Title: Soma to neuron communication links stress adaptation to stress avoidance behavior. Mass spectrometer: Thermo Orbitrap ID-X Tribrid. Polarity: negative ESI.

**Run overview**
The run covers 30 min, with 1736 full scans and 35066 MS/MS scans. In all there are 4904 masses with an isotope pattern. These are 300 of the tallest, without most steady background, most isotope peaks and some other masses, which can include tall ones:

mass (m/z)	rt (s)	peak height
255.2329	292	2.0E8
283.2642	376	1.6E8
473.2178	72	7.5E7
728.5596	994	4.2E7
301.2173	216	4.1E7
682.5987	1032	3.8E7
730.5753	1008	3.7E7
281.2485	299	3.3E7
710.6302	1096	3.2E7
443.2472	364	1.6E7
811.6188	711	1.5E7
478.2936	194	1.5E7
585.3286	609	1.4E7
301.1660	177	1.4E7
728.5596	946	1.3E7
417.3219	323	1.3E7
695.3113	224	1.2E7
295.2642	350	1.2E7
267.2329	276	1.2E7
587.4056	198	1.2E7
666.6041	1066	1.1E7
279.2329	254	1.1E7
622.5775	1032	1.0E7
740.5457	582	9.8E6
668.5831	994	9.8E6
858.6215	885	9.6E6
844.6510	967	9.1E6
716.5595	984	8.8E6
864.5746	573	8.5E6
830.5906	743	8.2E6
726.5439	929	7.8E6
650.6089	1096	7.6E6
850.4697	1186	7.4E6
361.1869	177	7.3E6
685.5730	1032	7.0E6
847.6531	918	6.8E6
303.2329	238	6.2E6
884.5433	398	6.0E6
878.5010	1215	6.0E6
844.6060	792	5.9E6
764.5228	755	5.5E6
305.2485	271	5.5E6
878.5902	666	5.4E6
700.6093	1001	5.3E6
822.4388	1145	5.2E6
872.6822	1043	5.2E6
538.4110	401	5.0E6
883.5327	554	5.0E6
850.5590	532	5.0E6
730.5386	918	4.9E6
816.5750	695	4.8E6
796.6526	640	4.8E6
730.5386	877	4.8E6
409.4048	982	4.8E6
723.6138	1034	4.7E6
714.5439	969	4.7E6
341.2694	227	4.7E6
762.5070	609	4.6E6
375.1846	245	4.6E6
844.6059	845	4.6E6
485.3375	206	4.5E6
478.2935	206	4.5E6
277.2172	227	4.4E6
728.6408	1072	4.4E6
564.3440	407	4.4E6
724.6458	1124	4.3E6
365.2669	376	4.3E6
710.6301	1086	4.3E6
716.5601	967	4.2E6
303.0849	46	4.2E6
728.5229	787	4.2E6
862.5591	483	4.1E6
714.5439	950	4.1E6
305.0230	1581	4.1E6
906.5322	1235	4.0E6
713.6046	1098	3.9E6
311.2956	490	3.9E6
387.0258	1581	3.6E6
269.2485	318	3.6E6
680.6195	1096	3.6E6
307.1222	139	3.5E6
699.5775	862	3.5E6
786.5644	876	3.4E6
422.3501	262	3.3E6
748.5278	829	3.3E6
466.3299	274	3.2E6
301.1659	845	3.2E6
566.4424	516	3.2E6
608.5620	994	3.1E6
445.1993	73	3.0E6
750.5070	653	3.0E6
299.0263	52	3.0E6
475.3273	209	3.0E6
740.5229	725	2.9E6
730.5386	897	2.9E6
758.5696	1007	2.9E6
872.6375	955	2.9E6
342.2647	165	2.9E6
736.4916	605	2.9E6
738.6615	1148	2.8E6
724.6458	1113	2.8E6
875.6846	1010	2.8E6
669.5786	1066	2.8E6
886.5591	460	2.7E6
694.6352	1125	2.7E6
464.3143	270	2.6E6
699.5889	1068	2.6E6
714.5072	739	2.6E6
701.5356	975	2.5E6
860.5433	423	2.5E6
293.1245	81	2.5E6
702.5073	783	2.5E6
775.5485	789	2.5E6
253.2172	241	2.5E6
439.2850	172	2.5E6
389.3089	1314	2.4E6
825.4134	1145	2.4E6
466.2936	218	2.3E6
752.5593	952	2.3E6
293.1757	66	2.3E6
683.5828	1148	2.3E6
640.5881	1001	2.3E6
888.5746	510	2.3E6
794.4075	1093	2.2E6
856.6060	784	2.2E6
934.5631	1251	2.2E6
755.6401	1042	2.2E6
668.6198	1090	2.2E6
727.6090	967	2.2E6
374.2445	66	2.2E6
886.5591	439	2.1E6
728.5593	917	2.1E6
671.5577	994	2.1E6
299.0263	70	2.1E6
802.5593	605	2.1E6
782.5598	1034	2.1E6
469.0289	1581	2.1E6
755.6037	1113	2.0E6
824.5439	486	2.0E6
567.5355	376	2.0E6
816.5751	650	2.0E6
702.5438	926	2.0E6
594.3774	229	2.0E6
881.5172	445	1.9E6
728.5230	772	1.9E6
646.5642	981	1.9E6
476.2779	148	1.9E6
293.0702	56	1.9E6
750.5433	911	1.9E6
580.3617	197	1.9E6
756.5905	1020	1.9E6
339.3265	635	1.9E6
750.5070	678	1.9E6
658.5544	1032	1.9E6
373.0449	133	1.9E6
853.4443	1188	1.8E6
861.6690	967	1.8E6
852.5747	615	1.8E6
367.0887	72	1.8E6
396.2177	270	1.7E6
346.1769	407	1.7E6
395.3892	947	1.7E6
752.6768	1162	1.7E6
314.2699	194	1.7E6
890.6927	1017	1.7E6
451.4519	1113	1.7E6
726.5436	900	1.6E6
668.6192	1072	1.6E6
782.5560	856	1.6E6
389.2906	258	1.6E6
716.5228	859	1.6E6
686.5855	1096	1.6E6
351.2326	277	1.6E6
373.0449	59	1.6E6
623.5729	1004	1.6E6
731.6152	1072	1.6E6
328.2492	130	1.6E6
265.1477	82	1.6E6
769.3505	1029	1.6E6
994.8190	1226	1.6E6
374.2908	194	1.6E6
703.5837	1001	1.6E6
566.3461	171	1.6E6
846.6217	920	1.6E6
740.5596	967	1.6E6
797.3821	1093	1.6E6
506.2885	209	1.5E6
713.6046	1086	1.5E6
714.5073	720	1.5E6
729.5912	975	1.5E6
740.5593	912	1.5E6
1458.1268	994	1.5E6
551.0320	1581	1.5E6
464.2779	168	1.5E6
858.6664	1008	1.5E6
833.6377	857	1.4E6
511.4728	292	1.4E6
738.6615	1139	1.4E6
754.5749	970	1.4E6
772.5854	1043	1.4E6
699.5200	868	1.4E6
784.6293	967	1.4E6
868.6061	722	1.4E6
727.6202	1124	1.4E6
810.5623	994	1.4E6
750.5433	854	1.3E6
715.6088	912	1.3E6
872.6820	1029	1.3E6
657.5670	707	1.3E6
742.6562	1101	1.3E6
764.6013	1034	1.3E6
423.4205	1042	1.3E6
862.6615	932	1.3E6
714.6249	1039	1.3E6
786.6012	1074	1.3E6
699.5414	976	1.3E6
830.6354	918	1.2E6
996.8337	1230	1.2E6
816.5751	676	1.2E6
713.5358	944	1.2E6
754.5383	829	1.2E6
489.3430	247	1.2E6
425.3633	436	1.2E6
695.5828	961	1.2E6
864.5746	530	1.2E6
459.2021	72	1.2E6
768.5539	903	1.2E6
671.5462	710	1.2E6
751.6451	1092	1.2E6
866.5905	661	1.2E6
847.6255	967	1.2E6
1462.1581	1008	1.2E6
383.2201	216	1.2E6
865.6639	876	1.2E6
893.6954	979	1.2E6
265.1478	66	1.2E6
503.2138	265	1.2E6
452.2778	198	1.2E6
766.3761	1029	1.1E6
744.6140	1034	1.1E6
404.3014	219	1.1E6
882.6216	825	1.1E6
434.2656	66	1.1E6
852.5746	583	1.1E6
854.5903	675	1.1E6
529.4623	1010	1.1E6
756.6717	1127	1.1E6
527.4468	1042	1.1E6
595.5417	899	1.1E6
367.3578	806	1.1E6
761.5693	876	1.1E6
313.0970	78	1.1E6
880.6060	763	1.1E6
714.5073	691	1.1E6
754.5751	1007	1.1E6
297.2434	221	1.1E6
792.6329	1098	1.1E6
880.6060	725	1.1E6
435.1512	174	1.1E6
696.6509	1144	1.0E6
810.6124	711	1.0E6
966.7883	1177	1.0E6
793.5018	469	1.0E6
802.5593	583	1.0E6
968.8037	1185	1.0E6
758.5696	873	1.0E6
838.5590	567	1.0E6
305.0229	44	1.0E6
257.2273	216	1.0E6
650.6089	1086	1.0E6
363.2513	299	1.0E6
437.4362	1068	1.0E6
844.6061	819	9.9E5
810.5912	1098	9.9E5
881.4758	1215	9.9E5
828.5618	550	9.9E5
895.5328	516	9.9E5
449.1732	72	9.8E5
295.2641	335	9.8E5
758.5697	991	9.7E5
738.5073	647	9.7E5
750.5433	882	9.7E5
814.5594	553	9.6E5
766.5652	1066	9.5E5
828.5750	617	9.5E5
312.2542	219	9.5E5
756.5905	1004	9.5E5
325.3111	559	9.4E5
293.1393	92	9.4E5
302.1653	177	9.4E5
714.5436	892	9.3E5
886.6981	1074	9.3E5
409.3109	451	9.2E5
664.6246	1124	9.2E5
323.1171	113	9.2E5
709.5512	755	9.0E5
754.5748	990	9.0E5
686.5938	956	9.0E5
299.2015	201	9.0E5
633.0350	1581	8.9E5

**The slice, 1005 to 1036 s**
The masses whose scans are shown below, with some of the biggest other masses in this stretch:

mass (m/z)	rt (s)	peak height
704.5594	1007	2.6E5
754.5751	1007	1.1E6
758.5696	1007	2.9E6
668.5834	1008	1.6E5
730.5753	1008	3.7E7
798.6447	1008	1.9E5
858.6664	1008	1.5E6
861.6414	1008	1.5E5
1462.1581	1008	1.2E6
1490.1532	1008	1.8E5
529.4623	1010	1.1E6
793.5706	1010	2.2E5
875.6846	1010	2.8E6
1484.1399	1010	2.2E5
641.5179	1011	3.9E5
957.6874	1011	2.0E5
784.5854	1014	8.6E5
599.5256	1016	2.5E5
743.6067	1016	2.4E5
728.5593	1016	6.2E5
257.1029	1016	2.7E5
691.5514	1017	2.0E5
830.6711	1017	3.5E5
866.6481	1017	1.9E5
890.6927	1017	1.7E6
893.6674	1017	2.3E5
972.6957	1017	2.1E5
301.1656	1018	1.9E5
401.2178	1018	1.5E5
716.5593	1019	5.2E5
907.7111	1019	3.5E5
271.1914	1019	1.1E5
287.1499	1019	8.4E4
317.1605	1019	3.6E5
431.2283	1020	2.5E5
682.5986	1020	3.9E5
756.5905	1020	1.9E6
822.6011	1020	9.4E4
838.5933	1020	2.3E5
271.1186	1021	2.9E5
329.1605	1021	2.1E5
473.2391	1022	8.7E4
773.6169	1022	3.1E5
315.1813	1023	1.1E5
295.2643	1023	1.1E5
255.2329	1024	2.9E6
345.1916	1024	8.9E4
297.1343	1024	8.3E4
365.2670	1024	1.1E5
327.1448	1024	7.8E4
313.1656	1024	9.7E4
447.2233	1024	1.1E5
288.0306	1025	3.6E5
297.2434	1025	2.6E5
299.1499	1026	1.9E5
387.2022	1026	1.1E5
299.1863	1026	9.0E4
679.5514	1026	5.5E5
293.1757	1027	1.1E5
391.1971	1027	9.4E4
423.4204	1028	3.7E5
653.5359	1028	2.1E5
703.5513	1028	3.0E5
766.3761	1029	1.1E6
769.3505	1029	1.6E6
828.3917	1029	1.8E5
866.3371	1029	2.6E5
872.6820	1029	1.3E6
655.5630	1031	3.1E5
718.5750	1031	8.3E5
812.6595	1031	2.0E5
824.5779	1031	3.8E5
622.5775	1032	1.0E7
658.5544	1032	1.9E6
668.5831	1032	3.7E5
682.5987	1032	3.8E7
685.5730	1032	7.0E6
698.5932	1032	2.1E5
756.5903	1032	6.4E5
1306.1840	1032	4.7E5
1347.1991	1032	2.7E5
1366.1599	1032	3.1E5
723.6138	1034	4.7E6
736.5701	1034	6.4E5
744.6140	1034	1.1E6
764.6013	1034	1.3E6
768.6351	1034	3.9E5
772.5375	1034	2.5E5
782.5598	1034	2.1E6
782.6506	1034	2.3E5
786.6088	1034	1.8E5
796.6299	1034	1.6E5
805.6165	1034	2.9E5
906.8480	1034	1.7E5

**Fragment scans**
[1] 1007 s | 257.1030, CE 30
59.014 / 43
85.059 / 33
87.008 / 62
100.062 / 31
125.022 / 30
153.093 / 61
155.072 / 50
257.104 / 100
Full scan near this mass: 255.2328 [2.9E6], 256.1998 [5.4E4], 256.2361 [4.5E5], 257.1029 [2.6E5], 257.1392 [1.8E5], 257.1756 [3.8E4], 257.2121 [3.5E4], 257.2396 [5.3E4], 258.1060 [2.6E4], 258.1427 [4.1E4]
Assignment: Composition C12H17O6-; not identified further. Estimated probability 0.98.
Peak assignments: 257.104: C12H17O6- precursor | 155.072: C8H11O3- (C4H6O3 lost) | 153.093: C9H13O2- (C3H4O4 lost) | 87.008: C3H3O3- (C9H14O3 lost) | 59.014: C2H3O2- (C10H14O4 lost)

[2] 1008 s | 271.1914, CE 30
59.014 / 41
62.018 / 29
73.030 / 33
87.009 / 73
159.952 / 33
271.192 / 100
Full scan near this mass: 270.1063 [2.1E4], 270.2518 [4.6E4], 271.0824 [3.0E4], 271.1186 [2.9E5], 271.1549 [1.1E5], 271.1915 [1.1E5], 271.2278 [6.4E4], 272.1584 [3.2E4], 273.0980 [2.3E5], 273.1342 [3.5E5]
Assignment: Composition C15H27O4-; not identified further. Estimated probability 0.98.
Peak assignments: 271.192: C15H27O4- precursor | 87.009: C3H3O3- (C12H24O lost) | 73.030: C3H5O2- (C12H22O2 lost) | 59.014: C2H3O2-

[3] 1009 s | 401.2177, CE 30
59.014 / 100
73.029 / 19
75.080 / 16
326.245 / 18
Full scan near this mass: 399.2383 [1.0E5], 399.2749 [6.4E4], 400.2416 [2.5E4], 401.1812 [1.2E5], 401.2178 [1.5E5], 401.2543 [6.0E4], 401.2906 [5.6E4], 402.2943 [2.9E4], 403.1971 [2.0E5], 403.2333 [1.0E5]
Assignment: Composition C20H33O8-; not identified further. Estimated probability 0.99.
Peak assignments: 73.029: C3H5O2- | 59.014: C2H3O2-

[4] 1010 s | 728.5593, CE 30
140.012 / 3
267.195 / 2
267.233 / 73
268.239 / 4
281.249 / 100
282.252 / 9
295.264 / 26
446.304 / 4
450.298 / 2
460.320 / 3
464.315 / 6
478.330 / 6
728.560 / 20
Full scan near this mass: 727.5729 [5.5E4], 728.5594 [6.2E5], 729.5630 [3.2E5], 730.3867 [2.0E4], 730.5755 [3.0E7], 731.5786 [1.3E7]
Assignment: Ion C41H79NO7P-, likely [M-H]- of C41H80NO7P; structure open. Estimated probability 0.99. Likely class: Glycerophospholipids.
Peak assignments: 728.560: C41H79NO7P- precursor | 478.330: C24H49NO6P- | 464.315: C23H47NO6P- | 295.264: C19H35O2- | 281.249: C18H33O2- | 267.233: C17H31O2-

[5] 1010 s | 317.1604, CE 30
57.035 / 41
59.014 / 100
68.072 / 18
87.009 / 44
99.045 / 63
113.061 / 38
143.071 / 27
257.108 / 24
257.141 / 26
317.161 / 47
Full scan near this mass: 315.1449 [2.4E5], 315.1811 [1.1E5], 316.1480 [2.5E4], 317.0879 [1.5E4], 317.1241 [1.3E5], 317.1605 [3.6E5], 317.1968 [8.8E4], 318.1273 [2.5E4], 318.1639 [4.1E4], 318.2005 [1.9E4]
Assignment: Composition C15H25O7-; not identified further. Estimated probability 0.92.
Peak assignments: 317.161: C15H25O7- precursor | 143.071: C7H11O3- (C8H14O4 lost) | 113.061: C6H9O2- | 99.045: C5H7O2- | 87.009: C3H3O3- | 59.014: C2H3O2- | 57.035: C3H5O-

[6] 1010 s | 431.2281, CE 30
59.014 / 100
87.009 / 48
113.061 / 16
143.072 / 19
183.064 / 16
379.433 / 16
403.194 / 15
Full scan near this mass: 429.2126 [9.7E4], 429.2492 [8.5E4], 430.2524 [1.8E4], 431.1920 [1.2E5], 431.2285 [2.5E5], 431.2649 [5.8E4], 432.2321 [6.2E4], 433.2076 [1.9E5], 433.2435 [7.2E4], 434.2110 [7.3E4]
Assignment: Composition C21H35O9-; not identified further. Estimated probability 0.95.
Peak assignments: 143.072: C7H11O3- | 113.061: C6H9O2- | 87.009: C3H3O3- | 59.014: C2H3O2-

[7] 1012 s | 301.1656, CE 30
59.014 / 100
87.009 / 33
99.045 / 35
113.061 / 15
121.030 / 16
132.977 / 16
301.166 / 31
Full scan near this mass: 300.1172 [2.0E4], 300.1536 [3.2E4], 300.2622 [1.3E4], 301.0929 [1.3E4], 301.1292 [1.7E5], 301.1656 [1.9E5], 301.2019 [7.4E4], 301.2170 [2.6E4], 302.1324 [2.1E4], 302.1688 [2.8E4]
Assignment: Composition C15H25O6-; not identified further. Estimated probability 0.99.
Peak assignments: 301.166: C15H25O6- precursor | 132.977: C3HO6- (C12H24 lost) | 121.030: C7H5O2- | 113.061: C6H9O2- (C9H16O4 lost) | 99.045: C5H7O2- | 87.009: C3H3O3- | 59.014: C2H3O2-

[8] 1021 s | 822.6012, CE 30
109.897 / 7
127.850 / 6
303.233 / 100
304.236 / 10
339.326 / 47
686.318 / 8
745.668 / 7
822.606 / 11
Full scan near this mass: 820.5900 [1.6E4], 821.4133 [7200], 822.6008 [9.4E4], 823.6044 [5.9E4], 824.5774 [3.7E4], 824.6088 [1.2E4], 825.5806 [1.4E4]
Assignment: Ion C47H85NO8P-, likely [M-H]- of C47H86NO8P; structure open. Estimated probability 0.96. Likely class: Glycerophospholipids.
Peak assignments: 822.606: C47H85NO8P- precursor | 303.233: C20H31O2-

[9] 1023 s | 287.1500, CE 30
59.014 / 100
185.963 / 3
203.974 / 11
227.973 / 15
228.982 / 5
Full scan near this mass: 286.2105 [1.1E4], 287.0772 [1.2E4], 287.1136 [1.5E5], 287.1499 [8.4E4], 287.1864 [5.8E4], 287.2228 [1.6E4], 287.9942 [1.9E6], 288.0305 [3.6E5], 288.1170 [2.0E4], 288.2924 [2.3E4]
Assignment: Best ion formula, uncertain: C14H23O6-. Estimated probability 0.57. The spectrum may be mixed.
Peak assignments: 59.014: C2H3O2-

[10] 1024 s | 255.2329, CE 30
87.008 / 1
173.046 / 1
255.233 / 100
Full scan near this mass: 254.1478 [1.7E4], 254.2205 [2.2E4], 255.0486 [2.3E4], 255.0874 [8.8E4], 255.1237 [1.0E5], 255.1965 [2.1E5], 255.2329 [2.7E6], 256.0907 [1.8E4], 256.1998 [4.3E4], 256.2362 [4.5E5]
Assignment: Best ion formula, uncertain: C16H31O2-. A better scan would help confirm this.

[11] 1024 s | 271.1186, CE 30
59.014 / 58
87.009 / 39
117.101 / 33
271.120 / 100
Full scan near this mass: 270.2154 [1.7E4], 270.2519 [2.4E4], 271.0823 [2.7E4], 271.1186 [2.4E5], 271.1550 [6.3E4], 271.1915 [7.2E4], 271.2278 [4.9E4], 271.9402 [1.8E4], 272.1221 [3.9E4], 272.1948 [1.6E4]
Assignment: Best ion formula, uncertain: C13H19O6-. Estimated probability 0.84.
Peak assignments: 271.120: C13H19O6- precursor | 87.009: C3H3O3- (C10H16O3 lost) | 59.014: C2H3O2-

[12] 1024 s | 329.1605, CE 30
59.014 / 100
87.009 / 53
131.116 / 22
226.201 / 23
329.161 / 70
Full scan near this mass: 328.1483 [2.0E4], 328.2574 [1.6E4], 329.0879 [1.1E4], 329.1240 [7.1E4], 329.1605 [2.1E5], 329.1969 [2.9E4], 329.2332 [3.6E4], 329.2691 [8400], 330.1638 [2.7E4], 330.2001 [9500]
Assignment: Best ion formula, uncertain: C16H25O7-. Estimated probability 0.88.
Peak assignments: 329.161: C16H25O7- precursor | 87.009: C3H3O3- | 59.014: C2H3O2-

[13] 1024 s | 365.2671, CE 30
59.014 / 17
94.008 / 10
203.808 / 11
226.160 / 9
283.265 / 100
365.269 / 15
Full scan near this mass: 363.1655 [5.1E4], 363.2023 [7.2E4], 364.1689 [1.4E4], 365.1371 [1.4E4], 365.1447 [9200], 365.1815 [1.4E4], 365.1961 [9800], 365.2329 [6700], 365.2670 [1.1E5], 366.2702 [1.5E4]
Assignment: Ranked ion formulas (unconfirmed): C20H36F3O2- 0.12. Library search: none.

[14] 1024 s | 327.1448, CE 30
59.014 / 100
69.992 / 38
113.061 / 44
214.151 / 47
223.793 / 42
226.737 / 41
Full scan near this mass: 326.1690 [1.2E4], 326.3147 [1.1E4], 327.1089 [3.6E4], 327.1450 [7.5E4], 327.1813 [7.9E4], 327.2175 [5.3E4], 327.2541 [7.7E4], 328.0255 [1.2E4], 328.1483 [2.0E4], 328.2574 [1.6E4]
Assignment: Best ion formula, uncertain: C16H23O7-. A better scan would help confirm this. The spectrum may be mixed.

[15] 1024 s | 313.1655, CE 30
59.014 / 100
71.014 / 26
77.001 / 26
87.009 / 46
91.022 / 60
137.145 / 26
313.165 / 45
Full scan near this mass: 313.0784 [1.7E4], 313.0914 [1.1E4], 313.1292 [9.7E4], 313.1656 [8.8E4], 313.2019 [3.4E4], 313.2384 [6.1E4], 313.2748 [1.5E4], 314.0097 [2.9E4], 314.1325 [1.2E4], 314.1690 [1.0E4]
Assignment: Best ion formula, uncertain: C16H25O6-. A better scan would help confirm this. Estimated probability 0.83. The spectrum may be mixed.
Peak assignments: 313.165: C16H25O6- precursor | 87.009: C3H3O3- | 71.014: C3H3O2- | 59.014: C2H3O2-

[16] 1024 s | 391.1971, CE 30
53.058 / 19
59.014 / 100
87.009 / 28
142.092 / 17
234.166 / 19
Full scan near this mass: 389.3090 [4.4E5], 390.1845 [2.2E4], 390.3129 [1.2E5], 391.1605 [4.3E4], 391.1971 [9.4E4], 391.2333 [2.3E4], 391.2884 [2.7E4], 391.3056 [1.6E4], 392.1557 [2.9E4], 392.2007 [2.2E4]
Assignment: Best ion formula, uncertain: C18H31O9-. Estimated probability 0.54. The spectrum may be mixed.
Peak assignments: 87.009: C3H3O3- | 59.014: C2H3O2-

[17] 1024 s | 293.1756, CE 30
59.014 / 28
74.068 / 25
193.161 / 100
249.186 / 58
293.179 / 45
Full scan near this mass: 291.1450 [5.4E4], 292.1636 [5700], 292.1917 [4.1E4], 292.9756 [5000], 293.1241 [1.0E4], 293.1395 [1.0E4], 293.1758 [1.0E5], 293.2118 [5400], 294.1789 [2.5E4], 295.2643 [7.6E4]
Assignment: Ion C17H25O4-, likely [M-H]- of C17H26O4; structure open. Estimated probability 0.89.
Peak assignments: 293.179: C17H25O4- precursor | 249.186: C16H25O2- (CO2 lost) | 193.161: C13H21O- (C4H4O3 lost) | 59.014: C2H3O2-
Structure candidates for C17H26O4 [M-H]-, most likely first: CC(C(=O)O)C(=O)OC1(C(C)C)C2CC3CC(C2)CC1C3 9% | CC(C(=O)O)C(=O)OC1(C(C)C)CC2CC1C1CCCC21 4% | CC(C(=O)O)C(=O)OC(C)(C)C1CC2CC1C1CCCC21 3% | other 84%

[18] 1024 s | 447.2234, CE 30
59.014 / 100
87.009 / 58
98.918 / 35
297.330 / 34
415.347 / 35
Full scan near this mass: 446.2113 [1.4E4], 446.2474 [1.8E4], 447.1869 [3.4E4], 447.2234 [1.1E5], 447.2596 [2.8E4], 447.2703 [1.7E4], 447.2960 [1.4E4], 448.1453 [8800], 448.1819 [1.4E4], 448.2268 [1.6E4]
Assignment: Best ion formula, uncertain: C21H35O10-. Estimated probability 0.84.
Peak assignments: 87.009: C3H3O3- | 59.014: C2H3O2-

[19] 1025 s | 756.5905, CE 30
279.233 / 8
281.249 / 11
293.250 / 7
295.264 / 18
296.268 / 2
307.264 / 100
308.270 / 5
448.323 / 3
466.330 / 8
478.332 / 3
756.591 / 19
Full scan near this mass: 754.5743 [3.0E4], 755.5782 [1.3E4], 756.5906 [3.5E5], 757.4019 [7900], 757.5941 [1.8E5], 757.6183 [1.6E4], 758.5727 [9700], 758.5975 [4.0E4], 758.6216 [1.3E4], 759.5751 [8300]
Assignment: Tentatively the lipid PE O-38:2 (C43H84NO7P, [M-H]-). Estimated probability 0.57.
Peak assignments: 756.591: C43H83NO7P- precursor | 466.330: C23H49NO6P- | 307.264: C20H35O2- | 295.264: C19H35O2- | 293.250: C19H33O2- | 281.249: C18H33O2- | 279.233: C18H31O2-

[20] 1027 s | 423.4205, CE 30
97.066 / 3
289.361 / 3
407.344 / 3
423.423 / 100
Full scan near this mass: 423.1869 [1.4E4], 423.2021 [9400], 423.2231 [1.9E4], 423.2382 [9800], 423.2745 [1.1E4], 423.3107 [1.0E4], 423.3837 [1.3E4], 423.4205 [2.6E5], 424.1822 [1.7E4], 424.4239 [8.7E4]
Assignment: Best ion formula, uncertain: C28H55O2-.

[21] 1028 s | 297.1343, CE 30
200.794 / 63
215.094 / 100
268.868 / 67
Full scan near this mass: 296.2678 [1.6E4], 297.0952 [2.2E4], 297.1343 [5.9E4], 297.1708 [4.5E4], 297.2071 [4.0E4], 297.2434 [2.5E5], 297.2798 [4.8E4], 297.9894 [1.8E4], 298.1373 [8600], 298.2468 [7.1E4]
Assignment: Composition C15H21O6-; not identified further. A better scan would help confirm this. The spectrum may be mixed.

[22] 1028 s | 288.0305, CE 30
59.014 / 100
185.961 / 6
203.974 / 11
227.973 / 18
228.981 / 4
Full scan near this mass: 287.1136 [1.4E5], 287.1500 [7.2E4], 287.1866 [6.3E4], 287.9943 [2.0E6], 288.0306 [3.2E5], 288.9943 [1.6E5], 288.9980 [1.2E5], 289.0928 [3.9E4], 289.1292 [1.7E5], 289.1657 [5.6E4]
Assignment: Ranked ion formulas (unconfirmed): C11H12Cl2N3O2- 0.25. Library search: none. The spectrum may be mixed.

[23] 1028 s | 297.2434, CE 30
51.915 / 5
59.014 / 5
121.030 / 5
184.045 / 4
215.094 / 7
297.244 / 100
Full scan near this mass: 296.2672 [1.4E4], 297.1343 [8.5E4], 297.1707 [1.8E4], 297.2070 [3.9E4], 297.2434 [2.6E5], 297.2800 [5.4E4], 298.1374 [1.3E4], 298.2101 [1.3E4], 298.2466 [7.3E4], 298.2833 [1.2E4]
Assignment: Best ion formula, uncertain: C18H33O3-.

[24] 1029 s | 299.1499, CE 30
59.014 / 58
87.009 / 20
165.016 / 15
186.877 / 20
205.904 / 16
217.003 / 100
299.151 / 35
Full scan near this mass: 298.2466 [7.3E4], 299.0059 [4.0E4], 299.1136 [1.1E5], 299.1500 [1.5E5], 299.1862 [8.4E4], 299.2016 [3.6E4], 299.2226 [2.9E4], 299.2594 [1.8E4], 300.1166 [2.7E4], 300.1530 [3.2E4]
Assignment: Best ion formula, uncertain: C15H23O6-. A better scan would help confirm this. The spectrum may be mixed.

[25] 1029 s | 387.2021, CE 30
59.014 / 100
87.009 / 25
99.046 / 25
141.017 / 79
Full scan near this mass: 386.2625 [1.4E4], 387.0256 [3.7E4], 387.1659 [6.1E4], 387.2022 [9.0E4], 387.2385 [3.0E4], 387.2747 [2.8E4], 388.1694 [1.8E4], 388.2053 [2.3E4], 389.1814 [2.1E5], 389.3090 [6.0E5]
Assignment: Best ion formula, uncertain: C19H31O8-. Estimated probability 0.57. The spectrum may be mixed.
Peak assignments: 99.046: C5H7O2- | 87.009: C3H3O3- | 59.014: C2H3O2-

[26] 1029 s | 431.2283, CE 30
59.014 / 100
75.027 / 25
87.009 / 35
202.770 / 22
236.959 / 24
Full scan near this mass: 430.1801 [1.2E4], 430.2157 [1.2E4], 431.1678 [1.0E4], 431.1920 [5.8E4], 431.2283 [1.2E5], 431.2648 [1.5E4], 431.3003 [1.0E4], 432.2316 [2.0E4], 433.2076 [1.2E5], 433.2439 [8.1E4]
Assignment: Composition C21H35O9-; not identified further. A better scan would help confirm this. Estimated probability 0.98.
Peak assignments: 87.009: C3H3O3- | 59.014: C2H3O2-

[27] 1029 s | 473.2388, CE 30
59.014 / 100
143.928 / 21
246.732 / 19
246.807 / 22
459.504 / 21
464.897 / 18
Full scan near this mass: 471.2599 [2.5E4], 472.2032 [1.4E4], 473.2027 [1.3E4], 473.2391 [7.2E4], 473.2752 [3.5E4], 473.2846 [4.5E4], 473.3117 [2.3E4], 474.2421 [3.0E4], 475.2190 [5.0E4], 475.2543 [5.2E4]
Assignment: Best ion formula, uncertain: C23H37O10-. A better scan would help confirm this. The spectrum may be mixed.

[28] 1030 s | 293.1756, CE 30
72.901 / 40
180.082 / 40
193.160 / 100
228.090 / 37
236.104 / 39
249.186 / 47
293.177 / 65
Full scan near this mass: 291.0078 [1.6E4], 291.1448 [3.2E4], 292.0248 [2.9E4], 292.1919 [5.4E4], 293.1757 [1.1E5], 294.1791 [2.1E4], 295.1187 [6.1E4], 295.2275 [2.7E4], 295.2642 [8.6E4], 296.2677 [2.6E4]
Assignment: Composition C17H25O4-; not identified further.

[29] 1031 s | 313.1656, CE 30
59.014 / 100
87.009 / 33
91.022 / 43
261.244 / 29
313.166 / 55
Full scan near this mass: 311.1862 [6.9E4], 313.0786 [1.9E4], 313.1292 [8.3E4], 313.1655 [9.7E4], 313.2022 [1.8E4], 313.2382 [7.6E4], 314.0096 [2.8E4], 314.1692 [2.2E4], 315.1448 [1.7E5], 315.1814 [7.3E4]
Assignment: Best ion formula, uncertain: C16H25O6-. A better scan would help confirm this. Estimated probability 0.83. The spectrum may be mixed.
Peak assignments: 313.166: C16H25O6- precursor | 87.009: C3H3O3- | 59.014: C2H3O2-

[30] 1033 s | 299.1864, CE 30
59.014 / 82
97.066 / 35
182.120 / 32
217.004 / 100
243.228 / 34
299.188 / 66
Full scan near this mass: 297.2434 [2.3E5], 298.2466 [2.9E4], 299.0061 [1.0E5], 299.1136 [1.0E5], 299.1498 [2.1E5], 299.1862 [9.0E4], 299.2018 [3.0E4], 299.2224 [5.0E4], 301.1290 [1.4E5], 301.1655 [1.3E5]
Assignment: Composition C16H27O5-; not identified further. A better scan would help confirm this. The spectrum may be mixed.

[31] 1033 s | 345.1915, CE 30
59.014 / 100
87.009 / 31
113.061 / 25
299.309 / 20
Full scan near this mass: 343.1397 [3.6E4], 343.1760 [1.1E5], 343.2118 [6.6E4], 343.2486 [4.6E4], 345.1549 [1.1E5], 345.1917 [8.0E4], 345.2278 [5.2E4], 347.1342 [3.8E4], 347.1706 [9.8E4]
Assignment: Best ion formula, uncertain: C17H29O7-. Estimated probability 0.85. The spectrum may be mixed.
Peak assignments: 113.061: C6H9O2- | 87.009: C3H3O3- | 59.014: C2H3O2-

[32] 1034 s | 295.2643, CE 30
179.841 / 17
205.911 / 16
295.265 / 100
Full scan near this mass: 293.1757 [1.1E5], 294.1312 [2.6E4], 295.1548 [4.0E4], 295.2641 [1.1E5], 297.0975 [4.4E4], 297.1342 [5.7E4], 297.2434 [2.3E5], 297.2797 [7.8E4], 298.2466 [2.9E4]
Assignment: Composition C19H35O2-; not identified further. May be an in-source fragment.

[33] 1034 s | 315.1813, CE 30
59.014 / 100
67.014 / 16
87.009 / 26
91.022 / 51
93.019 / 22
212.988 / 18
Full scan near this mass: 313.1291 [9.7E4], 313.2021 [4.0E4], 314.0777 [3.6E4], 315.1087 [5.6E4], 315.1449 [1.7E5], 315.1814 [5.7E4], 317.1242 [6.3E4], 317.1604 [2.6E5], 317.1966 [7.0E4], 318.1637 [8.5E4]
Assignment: Composition C16H27O6-; not identified further. A better scan would help confirm this. Estimated probability 0.97. The spectrum may be mixed.
Peak assignments: 93.019: C2H5O4- | 87.009: C3H3O3- | 59.014: C2H3O2-

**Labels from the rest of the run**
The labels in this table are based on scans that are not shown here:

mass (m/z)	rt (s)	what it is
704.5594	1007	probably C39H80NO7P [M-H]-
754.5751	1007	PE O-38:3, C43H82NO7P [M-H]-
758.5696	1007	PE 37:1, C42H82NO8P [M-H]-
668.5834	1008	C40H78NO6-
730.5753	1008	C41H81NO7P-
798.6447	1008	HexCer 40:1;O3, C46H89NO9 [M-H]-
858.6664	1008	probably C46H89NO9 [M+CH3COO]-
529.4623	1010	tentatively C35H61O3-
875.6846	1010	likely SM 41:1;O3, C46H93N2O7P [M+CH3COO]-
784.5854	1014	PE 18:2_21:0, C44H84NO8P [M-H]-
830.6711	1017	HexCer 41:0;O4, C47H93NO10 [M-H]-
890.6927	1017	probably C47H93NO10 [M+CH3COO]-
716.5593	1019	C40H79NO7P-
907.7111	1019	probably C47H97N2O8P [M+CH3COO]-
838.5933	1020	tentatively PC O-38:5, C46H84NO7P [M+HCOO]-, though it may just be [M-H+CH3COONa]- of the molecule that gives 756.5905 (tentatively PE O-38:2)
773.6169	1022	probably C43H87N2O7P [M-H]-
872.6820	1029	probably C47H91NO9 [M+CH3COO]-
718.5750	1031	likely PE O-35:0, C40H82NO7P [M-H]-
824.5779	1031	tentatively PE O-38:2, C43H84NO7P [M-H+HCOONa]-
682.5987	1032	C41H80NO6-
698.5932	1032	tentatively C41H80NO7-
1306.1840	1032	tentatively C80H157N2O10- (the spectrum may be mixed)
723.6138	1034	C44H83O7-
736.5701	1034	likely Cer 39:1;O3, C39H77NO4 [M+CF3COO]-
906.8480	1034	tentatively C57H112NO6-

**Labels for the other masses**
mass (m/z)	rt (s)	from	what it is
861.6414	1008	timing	probably [M+NO3]- of the molecule that gives 798.6447 (HexCer 40:1;O3)
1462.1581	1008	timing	probably [2M-H]- of the molecule that gives 730.5753 (C41H82NO7P)
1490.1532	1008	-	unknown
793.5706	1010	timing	probably [M+NO3]- of the molecule that gives 730.5753 (C41H82NO7P)
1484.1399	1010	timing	probably [2M+Na-2H]- of the molecule that gives 730.5753 (C41H82NO7P)
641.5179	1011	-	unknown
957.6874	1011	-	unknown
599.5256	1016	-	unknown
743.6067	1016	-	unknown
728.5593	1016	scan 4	probably C41H80NO7P [M-H]-
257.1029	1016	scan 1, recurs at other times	C12H17O6- (perhaps background, or a peak's tail)
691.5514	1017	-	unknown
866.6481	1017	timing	probably [M+Cl]- of the molecule that gives 830.6711 (HexCer 41:0;O4)
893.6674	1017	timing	probably [M+NO3]- of the molecule that gives 830.6711 (HexCer 41:0;O4)
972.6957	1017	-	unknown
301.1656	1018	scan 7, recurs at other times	C15H25O6- (perhaps background, or a peak's tail)
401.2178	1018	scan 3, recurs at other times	C20H33O8- (perhaps background, or a peak's tail)
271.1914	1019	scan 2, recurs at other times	C15H27O4- (perhaps background, or a peak's tail)
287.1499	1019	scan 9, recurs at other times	tentatively C14H23O6- (the spectrum may be mixed) (perhaps background, or a peak's tail)
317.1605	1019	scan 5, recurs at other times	C15H25O7- (perhaps background, or a peak's tail)
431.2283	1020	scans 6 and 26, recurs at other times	C21H35O9- (perhaps background, or a peak's tail)
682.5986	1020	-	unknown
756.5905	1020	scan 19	tentatively PE O-38:2, C43H84NO7P [M-H]-
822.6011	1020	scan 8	probably C47H86NO8P [M-H]-
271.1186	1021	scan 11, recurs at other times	tentatively C13H19O6- (perhaps background, or a peak's tail)
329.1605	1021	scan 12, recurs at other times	tentatively C16H25O7- (perhaps background, or a peak's tail)
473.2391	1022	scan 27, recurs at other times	tentatively C23H37O10- (the spectrum may be mixed) (perhaps background, or a peak's tail)
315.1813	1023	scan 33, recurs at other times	probably C16H27O6- (the spectrum may be mixed) (perhaps background, or a peak's tail)
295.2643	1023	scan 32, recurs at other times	probably C19H35O2- (perhaps background, or a peak's tail)
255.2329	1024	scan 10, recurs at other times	tentatively C16H31O2- (perhaps background, or a peak's tail)
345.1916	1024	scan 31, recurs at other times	tentatively C17H29O7- (the spectrum may be mixed) (perhaps background, or a peak's tail)
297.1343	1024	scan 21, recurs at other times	probably C15H21O6- (the spectrum may be mixed) (perhaps background, or a peak's tail)
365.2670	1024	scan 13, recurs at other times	unknown (perhaps background, or a peak's tail)
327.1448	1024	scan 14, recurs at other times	tentatively C16H23O7- (the spectrum may be mixed) (perhaps background, or a peak's tail)
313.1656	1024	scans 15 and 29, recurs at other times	tentatively C16H25O6- (the spectrum may be mixed) (perhaps background, or a peak's tail)
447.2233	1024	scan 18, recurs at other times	tentatively C21H35O10- (perhaps background, or a peak's tail)
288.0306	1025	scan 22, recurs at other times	unknown (perhaps background, or a peak's tail)
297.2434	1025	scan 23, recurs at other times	tentatively C18H33O3- (perhaps background, or a peak's tail)
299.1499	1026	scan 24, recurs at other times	tentatively C15H23O6- (the spectrum may be mixed) (perhaps background, or a peak's tail)
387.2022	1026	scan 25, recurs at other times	tentatively C19H31O8- (the spectrum may be mixed) (perhaps background, or a peak's tail)
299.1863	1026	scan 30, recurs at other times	probably C16H27O5- (the spectrum may be mixed) (perhaps background, or a peak's tail)
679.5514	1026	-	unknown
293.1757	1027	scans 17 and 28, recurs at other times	probably C17H26O4 [M-H]- (perhaps background, or a peak's tail)
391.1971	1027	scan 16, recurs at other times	tentatively C18H31O9- (the spectrum may be mixed) (perhaps background, or a peak's tail)
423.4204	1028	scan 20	tentatively C28H55O2-
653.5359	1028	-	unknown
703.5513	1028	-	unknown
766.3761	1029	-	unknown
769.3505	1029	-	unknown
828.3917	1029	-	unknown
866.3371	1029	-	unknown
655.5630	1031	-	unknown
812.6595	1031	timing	probably [M-H]- of the molecule that gives 872.6820 (C47H91NO9)
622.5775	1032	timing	probably [M-H]- of the molecule that gives 736.5701 (likely Cer 39:1;O3)
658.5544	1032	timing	probably [M+Cl]- of the molecule that gives 736.5701 (likely Cer 39:1;O3)
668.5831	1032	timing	probably [M+HCOO]- of the molecule that gives 736.5701 (likely Cer 39:1;O3)
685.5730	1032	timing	probably [M+NO3]- of the molecule that gives 736.5701 (likely Cer 39:1;O3)
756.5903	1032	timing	probably [M-H]- of the molecule that gives 824.5779 (tentatively PE O-38:2)
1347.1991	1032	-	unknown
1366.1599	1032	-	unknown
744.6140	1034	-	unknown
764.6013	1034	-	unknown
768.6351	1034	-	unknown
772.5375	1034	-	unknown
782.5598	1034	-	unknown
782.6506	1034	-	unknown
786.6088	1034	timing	probably [M+NO3]- of the molecule that gives 723.6138 (C44H84O7)
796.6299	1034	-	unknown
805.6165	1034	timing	probably [M-H+CH3COONa]- of the molecule that gives 723.6138 (C44H84O7)

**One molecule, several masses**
- At 1008 s, 2 masses probably come from one molecule, HexCer 40:1;O3 (C46H89NO9): 798.6447 [M-H]- and 861.6414 [M+NO3]-.
- At 1008 s, 4 masses probably come from one molecule, C41H82NO7P: 730.5753 [M-H]-, 793.5706 [M+NO3]-, 1462.1581 [2M-H]- and 1484.1399 [2M+Na-2H]-.
- At 1017 s, 3 masses probably come from one molecule, HexCer 41:0;O4 (C47H93NO10): 830.6711 [M-H]-, 866.6481 [M+Cl]- and 893.6674 [M+NO3]-.
- At 1029 s, 2 masses probably come from one molecule, C47H91NO9: 872.6820 [M+CH3COO]- and 812.6595 [M-H]-.
- At 1031 s, 2 masses probably come from one molecule, tentatively PE O-38:2 (C43H84NO7P): 824.5779 [M-H+HCOONa]- and 756.5903 [M-H]-.
- At 1034 s, 5 masses probably come from one molecule, likely Cer 39:1;O3 (C39H77NO4): 736.5701 [M+CF3COO]-, 622.5775 [M-H]-, 668.5831 [M+HCOO]-, 658.5544 [M+Cl]- and 685.5730 [M+NO3]-.
- At 1034 s, 3 masses probably come from one molecule, C44H84O7: 723.6138 [M-H]-, 786.6088 [M+NO3]- and 805.6165 [M-H+CH3COONa]-.